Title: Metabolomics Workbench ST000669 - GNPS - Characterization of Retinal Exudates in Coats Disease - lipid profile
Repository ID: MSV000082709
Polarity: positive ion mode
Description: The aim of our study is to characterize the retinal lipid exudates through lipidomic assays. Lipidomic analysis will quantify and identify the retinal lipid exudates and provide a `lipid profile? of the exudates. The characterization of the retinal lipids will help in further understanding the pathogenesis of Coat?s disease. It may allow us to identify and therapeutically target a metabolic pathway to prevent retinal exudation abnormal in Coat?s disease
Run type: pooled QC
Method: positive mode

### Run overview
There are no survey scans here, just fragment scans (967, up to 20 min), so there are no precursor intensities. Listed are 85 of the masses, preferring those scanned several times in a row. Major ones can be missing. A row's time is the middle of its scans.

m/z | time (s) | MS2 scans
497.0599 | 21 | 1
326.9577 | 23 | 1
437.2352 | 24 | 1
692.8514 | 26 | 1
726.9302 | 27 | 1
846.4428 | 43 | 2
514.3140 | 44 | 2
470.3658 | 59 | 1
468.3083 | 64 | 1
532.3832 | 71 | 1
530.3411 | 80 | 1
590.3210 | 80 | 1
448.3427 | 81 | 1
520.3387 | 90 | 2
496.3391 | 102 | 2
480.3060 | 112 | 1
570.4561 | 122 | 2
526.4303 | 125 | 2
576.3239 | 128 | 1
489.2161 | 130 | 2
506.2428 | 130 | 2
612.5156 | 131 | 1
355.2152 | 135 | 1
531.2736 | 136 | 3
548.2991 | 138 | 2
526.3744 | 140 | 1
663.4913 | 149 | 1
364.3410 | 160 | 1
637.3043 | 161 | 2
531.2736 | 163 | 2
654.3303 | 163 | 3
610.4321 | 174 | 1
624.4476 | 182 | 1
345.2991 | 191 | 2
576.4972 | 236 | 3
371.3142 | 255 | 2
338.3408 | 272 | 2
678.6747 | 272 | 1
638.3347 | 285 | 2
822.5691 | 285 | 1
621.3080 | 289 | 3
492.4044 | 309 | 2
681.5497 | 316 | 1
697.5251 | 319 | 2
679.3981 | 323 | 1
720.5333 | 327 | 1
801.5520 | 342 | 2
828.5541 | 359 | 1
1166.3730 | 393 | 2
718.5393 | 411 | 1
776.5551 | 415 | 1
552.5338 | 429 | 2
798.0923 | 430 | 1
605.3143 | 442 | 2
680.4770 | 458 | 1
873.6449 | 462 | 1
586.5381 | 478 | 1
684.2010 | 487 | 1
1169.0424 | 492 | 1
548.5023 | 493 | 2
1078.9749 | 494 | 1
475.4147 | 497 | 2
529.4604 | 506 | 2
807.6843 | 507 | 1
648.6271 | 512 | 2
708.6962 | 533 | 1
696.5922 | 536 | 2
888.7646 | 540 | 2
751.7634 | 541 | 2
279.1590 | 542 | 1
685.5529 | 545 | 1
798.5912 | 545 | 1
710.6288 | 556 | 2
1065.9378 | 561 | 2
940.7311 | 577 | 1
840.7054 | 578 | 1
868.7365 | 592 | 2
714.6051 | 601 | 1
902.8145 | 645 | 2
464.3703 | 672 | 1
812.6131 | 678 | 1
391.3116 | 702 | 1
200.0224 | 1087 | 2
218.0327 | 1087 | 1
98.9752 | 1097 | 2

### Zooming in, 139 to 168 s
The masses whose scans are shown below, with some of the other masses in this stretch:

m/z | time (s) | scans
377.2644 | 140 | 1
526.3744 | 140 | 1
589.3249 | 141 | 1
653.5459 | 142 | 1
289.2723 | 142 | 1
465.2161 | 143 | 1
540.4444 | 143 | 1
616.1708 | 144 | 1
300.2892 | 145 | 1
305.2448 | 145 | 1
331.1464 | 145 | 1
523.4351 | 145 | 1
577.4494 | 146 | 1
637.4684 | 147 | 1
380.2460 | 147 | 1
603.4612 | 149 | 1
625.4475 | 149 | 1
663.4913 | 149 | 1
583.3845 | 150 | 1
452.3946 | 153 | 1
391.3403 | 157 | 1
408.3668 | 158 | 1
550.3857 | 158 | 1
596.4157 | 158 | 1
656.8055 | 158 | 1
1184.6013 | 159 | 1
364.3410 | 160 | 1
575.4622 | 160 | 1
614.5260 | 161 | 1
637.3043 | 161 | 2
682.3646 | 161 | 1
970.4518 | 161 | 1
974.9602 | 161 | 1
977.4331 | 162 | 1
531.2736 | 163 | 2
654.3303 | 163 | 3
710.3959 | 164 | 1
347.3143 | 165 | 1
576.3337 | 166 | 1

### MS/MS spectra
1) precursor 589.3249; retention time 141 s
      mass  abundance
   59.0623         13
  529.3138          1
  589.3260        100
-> Ion formula probably C35H45N2O6+. This ion alone may not settle the call.

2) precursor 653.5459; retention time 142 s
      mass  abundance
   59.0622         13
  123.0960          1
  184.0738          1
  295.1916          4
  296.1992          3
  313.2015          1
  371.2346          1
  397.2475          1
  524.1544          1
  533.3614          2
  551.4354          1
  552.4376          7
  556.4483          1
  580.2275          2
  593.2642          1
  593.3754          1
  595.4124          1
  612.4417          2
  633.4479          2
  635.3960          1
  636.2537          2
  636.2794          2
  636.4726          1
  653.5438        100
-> Ion formula C38H73N2O6+; adduct and structure open. This ion alone may not settle the call.

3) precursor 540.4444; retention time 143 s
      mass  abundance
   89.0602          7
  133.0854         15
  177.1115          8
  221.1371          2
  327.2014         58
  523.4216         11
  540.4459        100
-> Likely formula C28H58O8 ([M+NH4]+, ion C28H62NO8+).
Chance of each structure for C28H58O8 [M+NH4]+: CCCCCCCCCCCCCCOCCOCCOCCOCCOCCOCCOCCO: 0.26; CCCCCCCCCCCCC(C)OCCOCCOCCOCCOCCOCCOCCO (in silico): 0.06; none of these: 0.68
Peaks: 540.4459 = C28H62NO8+ (precursor); 523.4216 = C28H59O8+ loss of NH3; 327.2014 = C14H31O8+

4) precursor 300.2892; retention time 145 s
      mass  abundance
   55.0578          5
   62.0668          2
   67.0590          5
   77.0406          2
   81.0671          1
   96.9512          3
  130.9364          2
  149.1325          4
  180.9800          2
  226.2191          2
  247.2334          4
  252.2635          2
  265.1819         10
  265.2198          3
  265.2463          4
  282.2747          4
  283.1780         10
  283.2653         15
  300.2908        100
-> Ion formula C18H38NO2+; adduct and structure open.

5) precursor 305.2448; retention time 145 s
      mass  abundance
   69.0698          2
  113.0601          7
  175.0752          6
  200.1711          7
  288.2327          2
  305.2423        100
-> Ion formula C18H34NaO2+; adduct and structure open. This ion alone may not settle the call.

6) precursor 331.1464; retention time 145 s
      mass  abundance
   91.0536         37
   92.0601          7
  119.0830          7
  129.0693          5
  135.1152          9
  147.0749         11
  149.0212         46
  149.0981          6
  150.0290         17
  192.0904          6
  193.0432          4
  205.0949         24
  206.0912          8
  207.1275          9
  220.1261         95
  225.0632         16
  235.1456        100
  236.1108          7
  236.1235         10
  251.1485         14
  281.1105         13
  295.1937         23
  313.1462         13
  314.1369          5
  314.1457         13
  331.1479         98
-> By mass alone: 150.0290 C6H4N3O2+, 129.0693 C10H9+, 91.0536 C7H7+. Possible markers: 91.0536 (benzyl or tropylium).

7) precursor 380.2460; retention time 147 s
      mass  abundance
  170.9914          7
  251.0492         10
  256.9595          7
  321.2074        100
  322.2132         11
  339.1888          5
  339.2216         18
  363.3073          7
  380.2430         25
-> Candidate ion formulas, none certain: C18H38NO5S+ 0.11.

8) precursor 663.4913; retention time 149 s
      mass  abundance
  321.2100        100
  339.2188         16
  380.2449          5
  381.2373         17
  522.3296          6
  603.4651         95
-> Candidate ion formulas, none certain: C38H67N2O7+ 0.15.

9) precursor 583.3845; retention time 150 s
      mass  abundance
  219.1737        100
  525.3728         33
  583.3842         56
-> Ion formula probably C33H51N4O5+.
Chance of each structure for C33H47N3O5 [M+NH4]+: CC(C)(C)c1cc(Cn2c(=O)[nH]c(=O)n(Cc3cc(C(C)(C)C)c(O)c(C(C)(C)C)c3)c2=O)cc(C(C)(C)C)c1O: 0.46; none of these: 0.54
Peaks: 583.3842 = C33H51N4O5+ (precursor); 219.1737 = C15H23O+

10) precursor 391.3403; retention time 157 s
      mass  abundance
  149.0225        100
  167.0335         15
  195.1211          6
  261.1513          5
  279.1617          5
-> Ion formula C22H47O5+; adduct and structure open. This ion alone may not settle the call.

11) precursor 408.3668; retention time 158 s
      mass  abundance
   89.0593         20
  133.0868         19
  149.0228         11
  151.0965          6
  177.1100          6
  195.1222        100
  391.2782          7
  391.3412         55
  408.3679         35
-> [M+NH4]+ of C22H46O5; a weak lead is 2-[2-[2-(2-tetradecoxyethoxy)ethoxy]ethoxy]ethanol, CCCCCCCCCCCCCCOCCOCCOCCOCCO or something close to it.
Peaks: 408.3679 = C22H50NO5+ (precursor); 391.3412 = C22H47O5+ loss of NH3; 195.1222 = C8H19O5+; 151.0965 = C6H15O4+

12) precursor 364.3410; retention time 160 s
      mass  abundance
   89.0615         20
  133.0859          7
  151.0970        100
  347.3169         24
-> [M+NH4]+ of C20H42O4; probably 2-[2-(2-tetradecoxyethoxy)ethoxy]ethanol, CCCCCCCCCCCCCCOCCOCCOCCO or a near isomer. Class: Organooxygen compounds.
Peaks: 347.3169 = C20H43O4+ loss of NH3; 151.0970 = C6H15O4+

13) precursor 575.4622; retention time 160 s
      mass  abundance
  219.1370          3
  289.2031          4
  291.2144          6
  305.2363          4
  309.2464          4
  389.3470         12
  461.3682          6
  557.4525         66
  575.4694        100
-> Neutral losses: H2O to 557.4525. Candidate ion formulas, none certain: C31H63N2O7+ 0.53. If right, neutral C31H62N2O7, [M+H]+. Under C31H63N2O7+: assigned ions: 557.4525 C31H61N2O6+, 291.2144 C15H31O5+, 219.1370 C14H19O2+.

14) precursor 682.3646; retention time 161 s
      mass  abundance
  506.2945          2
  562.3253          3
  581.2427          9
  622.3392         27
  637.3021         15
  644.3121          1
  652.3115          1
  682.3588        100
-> Candidate ion formulas, none certain: C31H56NO15+ 0.26.

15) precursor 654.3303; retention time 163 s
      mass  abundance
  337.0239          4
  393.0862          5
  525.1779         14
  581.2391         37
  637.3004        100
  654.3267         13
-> Tentatively CC(C)(C)c1ccc(OP2(=O)OCC3(CO2)COP(=O)(Oc2ccc(C(C)(C)C)cc2C(C)(C)C)OC3)c(C(C)(C)C)c1 (C33H50O8P2, [M+NH4]+).
Chance of each structure for C33H50O8P2 [M+NH4]+: CC(C)(C)c1ccc(OP2(=O)OCC3(CO2)COP(=O)(Oc2ccc(C(C)(C)C)cc2C(C)(C)C)OC3)c(C(C)(C)C)c1: 0.63; none of these: 0.37
Peaks: 654.3267 = C33H54NO8P2+ (precursor); 637.3004 = C33H51O8P2+ loss of NH3; 581.2391 = C29H43O8P2+ loss of C4H11N; 525.1779 = C25H35O8P2+; 393.0862 = C15H23O8P2+

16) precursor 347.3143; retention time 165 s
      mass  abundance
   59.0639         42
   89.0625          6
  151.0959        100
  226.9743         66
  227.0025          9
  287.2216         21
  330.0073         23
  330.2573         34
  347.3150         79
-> Ion formula probably C20H43O4+.

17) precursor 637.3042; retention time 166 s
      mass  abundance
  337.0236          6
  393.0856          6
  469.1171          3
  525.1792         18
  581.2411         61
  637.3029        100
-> Appears at about the same time as scan 15, and the two masses fit one molecule, C33H50O8P2, as [M+NH4]+ there and [M+H]+ here. The ion is then C33H51O8P2+.
Peaks: 637.3029 = C33H51O8P2+ (precursor); 581.2411 = C29H43O8P2+ loss of C4H8; 525.1792 = C25H35O8P2+; 469.1171 = C21H27O8P2+; 393.0856 = C15H23O8P2+

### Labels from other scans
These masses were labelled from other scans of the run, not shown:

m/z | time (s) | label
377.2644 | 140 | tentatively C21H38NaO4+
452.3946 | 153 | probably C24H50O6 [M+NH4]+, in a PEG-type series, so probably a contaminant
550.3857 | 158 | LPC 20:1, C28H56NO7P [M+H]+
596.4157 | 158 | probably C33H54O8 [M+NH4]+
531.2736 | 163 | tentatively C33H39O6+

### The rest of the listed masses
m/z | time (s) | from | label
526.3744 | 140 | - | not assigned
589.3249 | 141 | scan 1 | tentatively C35H45N2O6+
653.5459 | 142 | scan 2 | probably C38H73N2O6+
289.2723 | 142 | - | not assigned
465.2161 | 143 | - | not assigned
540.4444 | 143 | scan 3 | probably C28H58O8 [M+NH4]+, in a PEG-type series, so probably a contaminant
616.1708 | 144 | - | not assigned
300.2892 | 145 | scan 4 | probably C18H38NO2+
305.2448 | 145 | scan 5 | probably C18H34NaO2+
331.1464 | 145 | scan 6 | not assigned
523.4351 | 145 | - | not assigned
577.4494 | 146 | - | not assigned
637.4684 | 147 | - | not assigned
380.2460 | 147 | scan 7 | not assigned
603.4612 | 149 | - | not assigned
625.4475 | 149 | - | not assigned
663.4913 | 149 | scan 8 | not assigned
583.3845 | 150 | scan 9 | tentatively C33H51N4O5+
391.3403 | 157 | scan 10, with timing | probably [M+H]+ of the molecule that gives 408.3668 (C22H46O5), usually a lab contaminant
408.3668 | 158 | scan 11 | tentatively 2-[2-[2-(2-tetradecoxyethoxy)ethoxy]ethoxy]ethanol or an isomer, C22H46O5 [M+NH4]+, usually a lab contaminant
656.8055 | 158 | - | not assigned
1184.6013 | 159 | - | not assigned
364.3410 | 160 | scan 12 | likely 2-[2-(2-tetradecoxyethoxy)ethoxy]ethanol or an isomer, C20H42O4 [M+NH4]+, usually a lab contaminant
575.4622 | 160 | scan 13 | not assigned
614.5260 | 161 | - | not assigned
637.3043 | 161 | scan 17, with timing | probably [M+H]+ of the molecule that gives 654.3303 (C33H50O8P2), usually a lab contaminant
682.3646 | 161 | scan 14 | not assigned
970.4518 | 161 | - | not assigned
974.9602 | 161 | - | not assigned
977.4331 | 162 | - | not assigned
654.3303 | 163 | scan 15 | tentatively CC(C)(C)c1ccc(OP2(=O)OCC3(CO2)COP(=O)(Oc2ccc(C(C)(C)C)cc2C(C)(C)C)OC3)c(C(C)(C)C)c1, C33H50O8P2 [M+NH4]+, usually a lab contaminant
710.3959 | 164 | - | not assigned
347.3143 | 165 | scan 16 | tentatively C20H43O4+
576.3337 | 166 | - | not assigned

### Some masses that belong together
- At 158 s, 2 masses probably come from one molecule, tentatively 2-[2-[2-(2-tetradecoxyethoxy)ethoxy]ethoxy]ethanol or an isomer (C22H46O5), usually a lab contaminant: 408.3668 [M+NH4]+ and 391.3403 [M+H]+.
- At 163 s, 2 masses probably come from one molecule, tentatively CC(C)(C)c1ccc(OP2(=O)OCC3(CO2)COP(=O)(Oc2ccc(C(C)(C)C)cc2C(C)(C)C)OC3)c(C(C)(C)C)c1 (C33H50O8P2), usually a lab contaminant: 654.3303 [M+NH4]+ and 637.3043 [M+H]+.